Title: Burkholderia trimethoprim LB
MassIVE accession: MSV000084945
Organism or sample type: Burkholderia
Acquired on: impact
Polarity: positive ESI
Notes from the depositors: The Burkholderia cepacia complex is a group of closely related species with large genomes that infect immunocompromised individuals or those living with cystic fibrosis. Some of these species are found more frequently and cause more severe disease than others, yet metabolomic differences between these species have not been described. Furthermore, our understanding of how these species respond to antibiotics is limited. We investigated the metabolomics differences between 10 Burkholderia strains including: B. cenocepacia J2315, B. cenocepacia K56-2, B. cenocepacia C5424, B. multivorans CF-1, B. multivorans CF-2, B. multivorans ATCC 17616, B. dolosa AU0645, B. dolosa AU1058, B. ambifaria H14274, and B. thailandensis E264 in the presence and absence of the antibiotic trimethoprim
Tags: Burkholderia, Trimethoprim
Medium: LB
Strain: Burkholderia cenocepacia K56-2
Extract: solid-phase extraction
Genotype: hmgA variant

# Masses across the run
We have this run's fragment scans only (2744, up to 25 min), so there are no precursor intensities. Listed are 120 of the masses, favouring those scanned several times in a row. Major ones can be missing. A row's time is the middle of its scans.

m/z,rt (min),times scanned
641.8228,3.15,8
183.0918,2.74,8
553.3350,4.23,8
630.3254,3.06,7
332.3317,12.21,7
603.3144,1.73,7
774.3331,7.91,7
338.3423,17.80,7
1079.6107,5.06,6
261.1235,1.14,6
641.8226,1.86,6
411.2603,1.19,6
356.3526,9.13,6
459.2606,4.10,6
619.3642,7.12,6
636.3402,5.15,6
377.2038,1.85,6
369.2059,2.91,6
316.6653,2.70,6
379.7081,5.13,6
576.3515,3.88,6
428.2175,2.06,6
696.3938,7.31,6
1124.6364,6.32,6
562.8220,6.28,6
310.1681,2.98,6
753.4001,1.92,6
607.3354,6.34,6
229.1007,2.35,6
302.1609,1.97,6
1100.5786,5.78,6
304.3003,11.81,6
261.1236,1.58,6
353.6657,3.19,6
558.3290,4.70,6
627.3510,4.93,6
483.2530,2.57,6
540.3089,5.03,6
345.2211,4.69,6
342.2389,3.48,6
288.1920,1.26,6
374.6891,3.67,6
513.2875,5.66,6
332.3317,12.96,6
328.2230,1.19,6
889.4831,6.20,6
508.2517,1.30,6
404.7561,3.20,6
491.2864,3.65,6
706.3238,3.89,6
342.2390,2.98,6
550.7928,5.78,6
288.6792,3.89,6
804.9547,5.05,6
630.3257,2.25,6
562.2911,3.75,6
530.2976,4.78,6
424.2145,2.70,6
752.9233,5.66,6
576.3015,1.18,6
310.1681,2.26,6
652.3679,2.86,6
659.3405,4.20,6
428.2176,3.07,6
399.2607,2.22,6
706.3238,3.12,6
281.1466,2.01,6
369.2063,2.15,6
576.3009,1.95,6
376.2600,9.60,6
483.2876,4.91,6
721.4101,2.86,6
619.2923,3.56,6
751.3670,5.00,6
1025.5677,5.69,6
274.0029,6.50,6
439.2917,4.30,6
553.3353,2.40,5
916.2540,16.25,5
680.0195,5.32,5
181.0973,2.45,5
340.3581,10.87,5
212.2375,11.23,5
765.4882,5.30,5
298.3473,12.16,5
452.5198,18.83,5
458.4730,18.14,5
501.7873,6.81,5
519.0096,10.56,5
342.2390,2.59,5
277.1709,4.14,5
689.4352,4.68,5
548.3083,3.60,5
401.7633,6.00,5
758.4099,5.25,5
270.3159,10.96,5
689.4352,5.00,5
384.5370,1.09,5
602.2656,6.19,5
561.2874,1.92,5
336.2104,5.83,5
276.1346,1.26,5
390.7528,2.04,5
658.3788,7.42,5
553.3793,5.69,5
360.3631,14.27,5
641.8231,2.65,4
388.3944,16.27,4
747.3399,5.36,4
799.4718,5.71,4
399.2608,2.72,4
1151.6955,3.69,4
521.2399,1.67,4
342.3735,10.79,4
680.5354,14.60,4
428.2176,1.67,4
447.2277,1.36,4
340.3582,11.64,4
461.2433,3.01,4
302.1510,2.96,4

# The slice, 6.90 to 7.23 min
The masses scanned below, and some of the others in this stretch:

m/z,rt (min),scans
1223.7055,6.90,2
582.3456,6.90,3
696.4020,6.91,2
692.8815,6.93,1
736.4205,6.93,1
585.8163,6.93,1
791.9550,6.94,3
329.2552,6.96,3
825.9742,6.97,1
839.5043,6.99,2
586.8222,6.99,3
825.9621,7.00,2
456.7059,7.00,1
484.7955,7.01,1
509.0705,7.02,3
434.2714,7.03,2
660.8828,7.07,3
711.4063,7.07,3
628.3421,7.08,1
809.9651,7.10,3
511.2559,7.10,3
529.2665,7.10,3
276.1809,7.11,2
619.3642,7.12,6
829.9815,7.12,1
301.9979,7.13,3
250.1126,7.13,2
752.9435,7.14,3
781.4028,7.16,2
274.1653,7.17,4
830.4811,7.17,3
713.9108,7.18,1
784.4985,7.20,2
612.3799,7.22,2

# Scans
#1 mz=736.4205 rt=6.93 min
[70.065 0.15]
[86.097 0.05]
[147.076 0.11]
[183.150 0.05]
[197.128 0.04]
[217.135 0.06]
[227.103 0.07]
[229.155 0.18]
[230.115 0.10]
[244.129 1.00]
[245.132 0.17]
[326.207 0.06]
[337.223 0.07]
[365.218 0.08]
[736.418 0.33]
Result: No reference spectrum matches. No formula scored well. Low-mass fragments fit 147.076 C5H11N2O3+, 70.065 C4H8N+.

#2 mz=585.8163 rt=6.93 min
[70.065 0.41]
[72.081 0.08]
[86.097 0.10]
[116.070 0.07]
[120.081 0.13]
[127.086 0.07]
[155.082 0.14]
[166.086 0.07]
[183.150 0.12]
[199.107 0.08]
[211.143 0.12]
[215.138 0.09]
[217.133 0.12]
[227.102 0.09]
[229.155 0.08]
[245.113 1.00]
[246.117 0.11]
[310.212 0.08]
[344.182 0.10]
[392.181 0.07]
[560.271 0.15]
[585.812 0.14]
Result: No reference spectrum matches. No formula scored well. Low-mass fragments fit 155.082 C7H11N2O2+, 127.086 C6H11N2O+, 116.070 C5H10NO2+, 86.097 C5H12N+, 72.081 C4H10N+, 70.065 C4H8N+.

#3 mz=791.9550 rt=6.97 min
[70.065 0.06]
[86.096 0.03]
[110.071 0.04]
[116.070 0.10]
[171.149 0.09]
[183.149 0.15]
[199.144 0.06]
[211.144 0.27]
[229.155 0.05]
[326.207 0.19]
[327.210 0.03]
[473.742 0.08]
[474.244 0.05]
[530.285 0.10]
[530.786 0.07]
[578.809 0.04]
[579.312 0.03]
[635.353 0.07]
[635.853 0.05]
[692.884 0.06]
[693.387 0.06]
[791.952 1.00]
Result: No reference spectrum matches. No formula scored well. Low-mass fragments fit 171.149 C9H19N2O+, 116.070 C5H10NO2+, 110.071 C5H8N3+, 86.096 C5H12N+, 70.065 C4H8N+.

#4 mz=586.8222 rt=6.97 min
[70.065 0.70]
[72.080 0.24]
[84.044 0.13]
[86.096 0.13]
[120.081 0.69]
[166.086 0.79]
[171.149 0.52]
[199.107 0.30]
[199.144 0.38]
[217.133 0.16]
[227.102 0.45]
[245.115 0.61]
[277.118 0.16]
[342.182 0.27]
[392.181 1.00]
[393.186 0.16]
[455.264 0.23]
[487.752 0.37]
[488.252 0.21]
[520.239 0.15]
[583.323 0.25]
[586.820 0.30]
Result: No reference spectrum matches. No formula scored well. Low-mass fragments fit 171.149 C9H19N2O+, 86.096 C5H12N+, 84.044 C4H6NO+, 72.080 C4H10N+, 70.065 C4H8N+.

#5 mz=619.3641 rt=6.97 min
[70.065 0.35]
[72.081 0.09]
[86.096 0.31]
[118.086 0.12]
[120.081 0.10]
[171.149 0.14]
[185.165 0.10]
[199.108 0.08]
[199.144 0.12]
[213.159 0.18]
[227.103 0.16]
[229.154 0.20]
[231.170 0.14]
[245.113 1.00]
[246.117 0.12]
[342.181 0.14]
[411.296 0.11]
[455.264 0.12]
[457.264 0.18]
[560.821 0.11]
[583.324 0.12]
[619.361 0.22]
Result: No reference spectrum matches. No formula scored well. Low-mass fragments fit 171.149 C9H19N2O+, 118.086 C5H12NO2+, 86.096 C5H12N+, 72.081 C4H10N+, 70.065 C4H8N+.

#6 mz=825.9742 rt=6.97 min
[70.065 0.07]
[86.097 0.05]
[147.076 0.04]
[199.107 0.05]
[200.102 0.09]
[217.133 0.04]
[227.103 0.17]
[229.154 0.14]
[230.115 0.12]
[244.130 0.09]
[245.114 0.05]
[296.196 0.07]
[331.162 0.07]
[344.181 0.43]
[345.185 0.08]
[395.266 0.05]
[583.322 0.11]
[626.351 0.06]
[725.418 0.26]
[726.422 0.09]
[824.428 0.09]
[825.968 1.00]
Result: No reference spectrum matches. No formula scored well. Low-mass fragments fit 147.076 C5H11N2O3+, 86.097 C5H12N+, 70.065 C4H8N+.

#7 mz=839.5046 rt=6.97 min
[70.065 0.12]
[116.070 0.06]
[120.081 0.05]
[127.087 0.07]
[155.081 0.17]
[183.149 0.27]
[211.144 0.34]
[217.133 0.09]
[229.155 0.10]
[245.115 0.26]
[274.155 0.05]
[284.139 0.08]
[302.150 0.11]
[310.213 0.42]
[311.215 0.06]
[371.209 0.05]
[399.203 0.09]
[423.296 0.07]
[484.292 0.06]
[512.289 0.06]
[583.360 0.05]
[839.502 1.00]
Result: Likely formula C43H66N8O9 ([M+H]+, ion C43H67N8O9+). Confidence 0.76.
Peak formulas, by exact mass:
  m/z 70.065 C4H8N+
  m/z 116.070 C5H10NO2+
  m/z 127.087 C6H11N2O+
  m/z 155.081 C7H11N2O2+
  m/z 211.144 C11H19N2O2+
  m/z 217.133 C13H17N2O+
  m/z 229.155 C11H21N2O3+
  m/z 245.115 C11H13N6O+
  m/z 274.155 C15H20N3O2+
  m/z 284.139 C16H18N3O2+
  m/z 302.150 C16H20N3O3+
  m/z 310.213 C16H28N3O3+
  m/z 371.209 C22H29NO4+•
  m/z 484.292 C26H38N5O4+
  m/z 839.502 C43H67N8O9+ (precursor)

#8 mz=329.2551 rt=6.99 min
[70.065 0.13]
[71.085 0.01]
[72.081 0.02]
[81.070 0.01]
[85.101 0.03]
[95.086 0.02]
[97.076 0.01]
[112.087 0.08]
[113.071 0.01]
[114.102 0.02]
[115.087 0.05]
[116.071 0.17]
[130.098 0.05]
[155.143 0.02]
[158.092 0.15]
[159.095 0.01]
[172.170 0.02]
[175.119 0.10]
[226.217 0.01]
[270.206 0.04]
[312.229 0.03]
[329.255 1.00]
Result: C16H32N4O3, seen as [M+H]+. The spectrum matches C10:0 N-Acyl Arginine, CCCCCCCCCC(=O)NC(CCCN=C(N)N)C(=O)O (MSI level 2).
Peak formulas, by exact mass:
  m/z 70.065 C4H8N+
  m/z 71.085 C5H11+ (piece *CCCCC)
  m/z 72.081 C4H10N+
  m/z 81.070 C6H9+
  m/z 85.101 C6H13+ (piece *CCCCCC)
  m/z 95.086 C7H11+
  m/z 97.076 C5H9N2+
  m/z 112.087 C5H10N3+
  m/z 113.071 C5H9N2O+
  m/z 114.102 C5H12N3+
  m/z 115.087 C5H11N2O+
  m/z 116.071 C5H10NO2+
  m/z 130.098 C5H12N3O+
  m/z 155.143 C10H19O+ (piece *C(=O)CCCCCCCCC)
  m/z 158.092 C6H12N3O2+ (piece *C(CCCN=C(N)N)C(=O)O)
  m/z 172.170 C10H22NO+ (piece *NC(=O)CCCCCCCCC)
  m/z 175.119 C6H15N4O2+ (piece *NC(CCCN=C(N)N)C(=O)O)
  m/z 226.217 C14H28NO+
  m/z 270.206 C15H28NO3+ (piece *CCCC(NC(=O)CCCCCCCCC)C(=O)O)
  m/z 312.229 C16H30N3O3+ (NH3 lost)
  m/z 329.255 C16H33N4O3+ (precursor)

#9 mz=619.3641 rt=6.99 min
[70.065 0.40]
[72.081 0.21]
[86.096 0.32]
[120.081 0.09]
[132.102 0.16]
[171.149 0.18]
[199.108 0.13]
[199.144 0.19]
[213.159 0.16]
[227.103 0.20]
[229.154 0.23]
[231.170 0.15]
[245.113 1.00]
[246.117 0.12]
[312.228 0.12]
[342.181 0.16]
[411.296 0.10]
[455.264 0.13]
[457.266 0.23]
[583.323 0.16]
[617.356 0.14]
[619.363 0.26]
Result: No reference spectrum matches. No formula scored well. Low-mass fragments fit 171.149 C9H19N2O+, 132.102 C6H14NO2+, 86.096 C5H12N+, 72.081 C4H10N+, 70.065 C4H8N+.

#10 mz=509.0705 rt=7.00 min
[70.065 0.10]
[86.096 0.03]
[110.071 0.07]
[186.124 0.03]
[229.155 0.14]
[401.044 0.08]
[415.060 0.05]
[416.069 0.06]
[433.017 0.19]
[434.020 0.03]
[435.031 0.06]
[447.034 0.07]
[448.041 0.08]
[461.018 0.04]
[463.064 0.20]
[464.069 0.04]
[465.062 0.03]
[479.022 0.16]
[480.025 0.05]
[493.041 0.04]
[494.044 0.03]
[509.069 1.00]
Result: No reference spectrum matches. No formula scored well. Neutral losses: CH2O2 to 463.064. Low-mass fragments fit 110.071 C5H8N3+, 86.096 C5H12N+, 70.065 C4H8N+.

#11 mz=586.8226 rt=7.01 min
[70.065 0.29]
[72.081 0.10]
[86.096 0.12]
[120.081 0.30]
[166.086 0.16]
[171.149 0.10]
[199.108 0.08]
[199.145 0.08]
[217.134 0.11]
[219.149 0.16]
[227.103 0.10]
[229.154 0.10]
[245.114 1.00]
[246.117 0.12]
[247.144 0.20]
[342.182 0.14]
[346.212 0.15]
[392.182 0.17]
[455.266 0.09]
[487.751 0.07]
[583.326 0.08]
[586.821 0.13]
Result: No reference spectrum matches. No formula scored well. Low-mass fragments fit 171.149 C9H19N2O+, 86.096 C5H12N+, 72.081 C4H10N+, 70.065 C4H8N+.

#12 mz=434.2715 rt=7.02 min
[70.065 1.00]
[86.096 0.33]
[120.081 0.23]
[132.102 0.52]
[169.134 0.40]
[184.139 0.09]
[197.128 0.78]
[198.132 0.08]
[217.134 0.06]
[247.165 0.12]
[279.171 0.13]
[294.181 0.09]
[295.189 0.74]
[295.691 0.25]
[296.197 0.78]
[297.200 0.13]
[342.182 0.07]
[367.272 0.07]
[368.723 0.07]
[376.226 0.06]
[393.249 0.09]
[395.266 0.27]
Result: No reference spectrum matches. No formula scored well. Low-mass fragments fit 169.134 C9H17N2O+, 132.102 C6H14NO2+, 86.096 C5H12N+, 70.065 C4H8N+.

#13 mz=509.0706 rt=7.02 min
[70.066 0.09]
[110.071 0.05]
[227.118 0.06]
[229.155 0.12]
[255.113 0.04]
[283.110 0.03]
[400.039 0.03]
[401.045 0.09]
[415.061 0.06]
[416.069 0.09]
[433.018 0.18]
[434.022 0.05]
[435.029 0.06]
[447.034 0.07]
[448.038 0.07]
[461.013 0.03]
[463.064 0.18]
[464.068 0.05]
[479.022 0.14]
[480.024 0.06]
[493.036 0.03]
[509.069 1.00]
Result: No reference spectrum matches. No formula scored well. Neutral losses: CH2O2 to 463.064. Low-mass fragments fit 110.071 C5H8N3+, 70.066 C4H8N+.

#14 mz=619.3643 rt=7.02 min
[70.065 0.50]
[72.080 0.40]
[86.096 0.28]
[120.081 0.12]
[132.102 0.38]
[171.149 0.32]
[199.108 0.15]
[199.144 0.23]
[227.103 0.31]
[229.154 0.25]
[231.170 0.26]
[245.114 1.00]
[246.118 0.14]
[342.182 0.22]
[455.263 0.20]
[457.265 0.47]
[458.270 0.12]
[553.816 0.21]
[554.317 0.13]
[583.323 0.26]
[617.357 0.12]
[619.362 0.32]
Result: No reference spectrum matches. No formula scored well. Low-mass fragments fit 171.149 C9H19N2O+, 132.102 C6H14NO2+, 86.096 C5H12N+, 72.080 C4H10N+, 70.065 C4H8N+.

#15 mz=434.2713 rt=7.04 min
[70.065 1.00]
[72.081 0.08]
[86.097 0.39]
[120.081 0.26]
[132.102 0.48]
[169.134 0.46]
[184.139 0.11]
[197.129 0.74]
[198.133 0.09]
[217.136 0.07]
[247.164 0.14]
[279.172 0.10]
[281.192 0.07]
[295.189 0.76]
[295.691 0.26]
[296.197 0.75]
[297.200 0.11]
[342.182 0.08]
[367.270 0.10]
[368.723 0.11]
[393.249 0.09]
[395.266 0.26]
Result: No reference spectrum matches. No formula scored well. Low-mass fragments fit 169.134 C9H17N2O+, 132.102 C6H14NO2+, 86.097 C5H12N+, 72.081 C4H10N+, 70.065 C4H8N+.

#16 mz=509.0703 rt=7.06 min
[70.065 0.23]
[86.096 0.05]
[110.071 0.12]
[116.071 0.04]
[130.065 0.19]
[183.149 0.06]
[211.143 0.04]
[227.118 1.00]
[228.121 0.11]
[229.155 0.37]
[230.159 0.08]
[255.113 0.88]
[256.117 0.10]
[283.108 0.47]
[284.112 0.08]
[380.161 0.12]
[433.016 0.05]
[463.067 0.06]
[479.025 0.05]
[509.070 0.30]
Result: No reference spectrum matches. No formula scored well. Low-mass fragments fit 130.065 C9H8N+, 110.071 C5H8N3+, 70.065 C4H8N+.

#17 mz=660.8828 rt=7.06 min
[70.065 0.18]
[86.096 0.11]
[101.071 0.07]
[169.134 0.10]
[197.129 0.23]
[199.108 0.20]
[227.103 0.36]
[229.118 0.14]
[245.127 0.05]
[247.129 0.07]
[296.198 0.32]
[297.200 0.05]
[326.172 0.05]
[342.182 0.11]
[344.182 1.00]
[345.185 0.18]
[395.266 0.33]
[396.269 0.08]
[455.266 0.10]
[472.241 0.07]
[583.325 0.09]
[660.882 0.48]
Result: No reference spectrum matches. No formula scored well. Low-mass fragments fit 169.134 C9H17N2O+, 101.071 C4H9N2O+, 86.096 C5H12N+, 70.065 C4H8N+.

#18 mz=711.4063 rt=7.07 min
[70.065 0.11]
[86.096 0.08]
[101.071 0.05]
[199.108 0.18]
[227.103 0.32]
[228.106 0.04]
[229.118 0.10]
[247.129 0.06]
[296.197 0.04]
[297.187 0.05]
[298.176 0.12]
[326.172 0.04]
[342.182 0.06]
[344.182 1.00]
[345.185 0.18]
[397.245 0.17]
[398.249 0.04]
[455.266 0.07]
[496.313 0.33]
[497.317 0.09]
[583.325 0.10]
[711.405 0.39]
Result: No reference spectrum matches. No formula scored well. Low-mass fragments fit 101.071 C4H9N2O+, 86.096 C5H12N+, 70.065 C4H8N+.

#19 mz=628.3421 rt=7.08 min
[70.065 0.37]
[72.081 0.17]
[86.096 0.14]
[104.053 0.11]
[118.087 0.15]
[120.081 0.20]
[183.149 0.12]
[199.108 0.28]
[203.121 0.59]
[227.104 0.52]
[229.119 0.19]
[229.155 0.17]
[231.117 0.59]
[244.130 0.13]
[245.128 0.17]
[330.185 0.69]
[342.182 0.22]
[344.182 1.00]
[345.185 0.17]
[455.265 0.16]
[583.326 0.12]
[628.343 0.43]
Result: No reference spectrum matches. No formula scored well. Low-mass fragments fit 118.087 C5H12NO2+, 86.096 C5H12N+, 72.081 C4H10N+, 70.065 C4H8N+.

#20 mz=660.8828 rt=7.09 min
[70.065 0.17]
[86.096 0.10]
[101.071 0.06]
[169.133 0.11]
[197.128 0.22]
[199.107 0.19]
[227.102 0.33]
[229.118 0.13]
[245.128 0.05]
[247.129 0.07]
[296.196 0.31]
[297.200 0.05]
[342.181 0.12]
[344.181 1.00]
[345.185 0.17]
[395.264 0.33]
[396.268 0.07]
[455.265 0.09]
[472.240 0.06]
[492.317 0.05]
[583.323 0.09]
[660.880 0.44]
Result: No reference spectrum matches. No formula scored well. Low-mass fragments fit 169.133 C9H17N2O+, 101.071 C4H9N2O+, 86.096 C5H12N+, 70.065 C4H8N+.

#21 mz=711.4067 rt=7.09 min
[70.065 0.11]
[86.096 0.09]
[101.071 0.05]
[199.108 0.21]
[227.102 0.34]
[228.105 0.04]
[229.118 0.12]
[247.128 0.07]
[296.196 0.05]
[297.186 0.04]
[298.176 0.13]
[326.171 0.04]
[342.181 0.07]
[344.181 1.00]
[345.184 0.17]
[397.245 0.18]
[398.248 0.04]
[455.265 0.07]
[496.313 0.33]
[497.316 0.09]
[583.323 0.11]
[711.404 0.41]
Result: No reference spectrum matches. No formula scored well. Low-mass fragments fit 101.071 C4H9N2O+, 86.096 C5H12N+, 70.065 C4H8N+.

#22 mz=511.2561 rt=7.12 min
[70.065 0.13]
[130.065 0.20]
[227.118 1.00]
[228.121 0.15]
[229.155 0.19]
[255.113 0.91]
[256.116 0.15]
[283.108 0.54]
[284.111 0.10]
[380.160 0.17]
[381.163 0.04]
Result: Likely formula C27H34N4O6 ([M+H]+, ion C27H35N4O6+). Confidence 0.97.
Peak formulas, by exact mass:
  m/z 70.065 C4H8N+
  m/z 130.065 C9H8N+
  m/z 227.118 C14H15N2O+
  m/z 229.155 C11H21N2O3+
  m/z 255.113 C15H15N2O2+
  m/z 283.108 C16H15N2O3+
  m/z 380.160 C21H22N3O4+

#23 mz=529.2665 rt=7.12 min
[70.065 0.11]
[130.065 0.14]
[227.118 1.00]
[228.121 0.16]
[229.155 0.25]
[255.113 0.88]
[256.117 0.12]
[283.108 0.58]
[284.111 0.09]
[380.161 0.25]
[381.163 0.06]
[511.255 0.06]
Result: The ion is C27H37N4O7+. This ion alone may not settle the call. Confidence 0.93.
Peak formulas, by exact mass:
  m/z 70.065 C4H8N+
  m/z 130.065 C9H8N+
  m/z 227.118 C14H15N2O+
  m/z 229.155 C11H21N2O3+
  m/z 255.113 C15H15N2O2+
  m/z 283.108 C16H15N2O3+
  m/z 380.161 C21H22N3O4+
  m/z 511.255 C27H35N4O6+ (H2O lost)

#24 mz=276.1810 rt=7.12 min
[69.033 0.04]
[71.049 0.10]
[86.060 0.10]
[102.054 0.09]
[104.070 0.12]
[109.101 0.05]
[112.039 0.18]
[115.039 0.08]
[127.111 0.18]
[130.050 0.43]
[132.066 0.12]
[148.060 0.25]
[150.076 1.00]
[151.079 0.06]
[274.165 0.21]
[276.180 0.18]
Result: Ion formula probably C13H26NO5+. Confidence 0.82.
Peak formulas, by exact mass:
  m/z 69.033 C4H5O+
  m/z 71.049 C4H7O+
  m/z 86.060 C4H8NO+
  m/z 102.054 C4H8NO2+
  m/z 104.070 C4H10NO2+
  m/z 109.101 C8H13+
  m/z 112.039 C5H6NO2+
  m/z 115.039 C5H7O3+
  m/z 127.111 C8H15O+
  m/z 130.050 C5H8NO3+
  m/z 132.066 C5H10NO3+
  m/z 148.060 C5H10NO4+
  m/z 150.076 C5H12NO4+
  m/z 276.180 C13H26NO5+ (precursor)

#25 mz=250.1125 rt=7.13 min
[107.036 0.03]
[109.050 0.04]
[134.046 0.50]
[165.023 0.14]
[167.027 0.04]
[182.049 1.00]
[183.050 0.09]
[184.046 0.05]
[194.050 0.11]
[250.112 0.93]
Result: Likely formula C11H15N5S ([M+H]+, ion C11H16N5S+). Confidence 0.98. Likely class: Imidazopyrimidines.
Ranked candidates for C11H15N5S [M+H]+:
  N-(3-methylbut-2-enyl)-2-methylsulfanyl-7H-purin-6-amine, CSc1nc(NCC=C(C)C)c2[nH]cnc2n1 (34%)
  other (66%)
Peak formulas, by exact mass:
  m/z 109.050 C4H5N4+
  m/z 134.046 C5H4N5+
  m/z 165.023 C6H5N4S+ (C5H11N lost)
  m/z 182.049 C6H8N5S+ (C5H8 lost)
  m/z 194.050 C7H8N5S+ (C4H8 lost)
  m/z 250.112 C11H16N5S+ (precursor)

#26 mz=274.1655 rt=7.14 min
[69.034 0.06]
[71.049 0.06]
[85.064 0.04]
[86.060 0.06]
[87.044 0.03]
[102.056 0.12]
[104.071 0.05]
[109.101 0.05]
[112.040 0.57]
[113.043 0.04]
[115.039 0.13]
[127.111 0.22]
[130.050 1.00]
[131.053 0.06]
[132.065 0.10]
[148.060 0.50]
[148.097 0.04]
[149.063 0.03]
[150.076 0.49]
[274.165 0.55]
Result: Likely formula C13H23NO5 ([M+H]+, ion C13H24NO5+). Confidence 0.99.
Ranked candidates for C13H23NO5 [M+H]+:
  Glu-C8:0, CCCCCCCC(=O)NC(CCC(=O)O)C(=O)O (34%)
  other (66%)
Peak formulas, by exact mass:
  m/z 69.034 C4H5O+
  m/z 71.049 C4H7O+
  m/z 86.060 C4H8NO+
  m/z 102.056 C4H8NO2+
  m/z 104.071 C4H10NO2+
  m/z 109.101 C8H13+
  m/z 112.040 C5H6NO2+
  m/z 115.039 C5H7O3+
  m/z 127.111 C8H15O+
  m/z 130.050 C5H8NO3+
  m/z 132.065 C5H10NO3+
  m/z 148.060 C5H10NO4+
  m/z 150.076 C5H12NO4+
  m/z 274.165 C13H24NO5+ (precursor)

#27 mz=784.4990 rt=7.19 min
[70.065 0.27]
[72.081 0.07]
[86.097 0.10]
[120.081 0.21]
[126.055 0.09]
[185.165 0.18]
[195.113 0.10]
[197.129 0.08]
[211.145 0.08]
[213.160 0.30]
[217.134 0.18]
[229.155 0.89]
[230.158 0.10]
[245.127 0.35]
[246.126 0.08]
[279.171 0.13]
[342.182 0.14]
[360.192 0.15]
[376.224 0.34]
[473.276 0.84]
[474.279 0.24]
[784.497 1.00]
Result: Likely formula C41H65N7O8 ([M+H]+, ion C41H66N7O8+). Confidence 0.79.
Peak formulas, by exact mass:
  m/z 70.065 C4H8N+
  m/z 72.081 C4H10N+
  m/z 86.097 C5H12N+
  m/z 126.055 C6H8NO2+
  m/z 185.165 C10H21N2O+
  m/z 195.113 C10H15N2O2+
  m/z 197.129 C10H17N2O2+
  m/z 211.145 C11H19N2O2+
  m/z 213.160 C11H21N2O2+
  m/z 217.134 C13H17N2O+
  m/z 229.155 C11H21N2O3+
  m/z 245.127 C12H15N5O+•
  m/z 342.182 C21H26O4+•
  m/z 473.276 C25H37N4O5+
  m/z 784.497 C41H66N7O8+ (precursor)

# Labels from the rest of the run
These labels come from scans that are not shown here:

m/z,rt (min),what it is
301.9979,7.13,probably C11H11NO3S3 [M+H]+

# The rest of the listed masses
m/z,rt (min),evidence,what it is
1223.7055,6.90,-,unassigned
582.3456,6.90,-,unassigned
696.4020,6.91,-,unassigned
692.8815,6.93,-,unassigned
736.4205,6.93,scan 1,unassigned
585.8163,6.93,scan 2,unassigned
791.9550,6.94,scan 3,unassigned
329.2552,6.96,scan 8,"putatively C10:0 N-Acyl Arginine, C16H32N4O3 [M+H]+"
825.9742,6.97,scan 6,unassigned
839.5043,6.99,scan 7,probably C43H66N8O9 [M+H]+
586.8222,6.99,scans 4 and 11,unassigned
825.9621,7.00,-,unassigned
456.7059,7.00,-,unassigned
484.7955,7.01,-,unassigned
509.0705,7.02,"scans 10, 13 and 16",unassigned
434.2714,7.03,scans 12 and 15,unassigned
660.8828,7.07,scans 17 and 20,unassigned
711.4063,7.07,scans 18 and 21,unassigned
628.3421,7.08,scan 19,unassigned
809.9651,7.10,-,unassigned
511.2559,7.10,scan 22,probably C27H34N4O6 [M+H]+
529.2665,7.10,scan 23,probably C27H37N4O7+
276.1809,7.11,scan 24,tentatively C13H26NO5+
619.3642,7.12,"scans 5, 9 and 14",unassigned
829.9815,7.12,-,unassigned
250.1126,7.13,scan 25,probably C11H15N5S [M+H]+
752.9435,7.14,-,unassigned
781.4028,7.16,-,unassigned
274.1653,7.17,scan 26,probably C13H23NO5 [M+H]+
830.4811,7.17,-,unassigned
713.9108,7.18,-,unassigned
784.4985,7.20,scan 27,probably C41H65N7O8 [M+H]+
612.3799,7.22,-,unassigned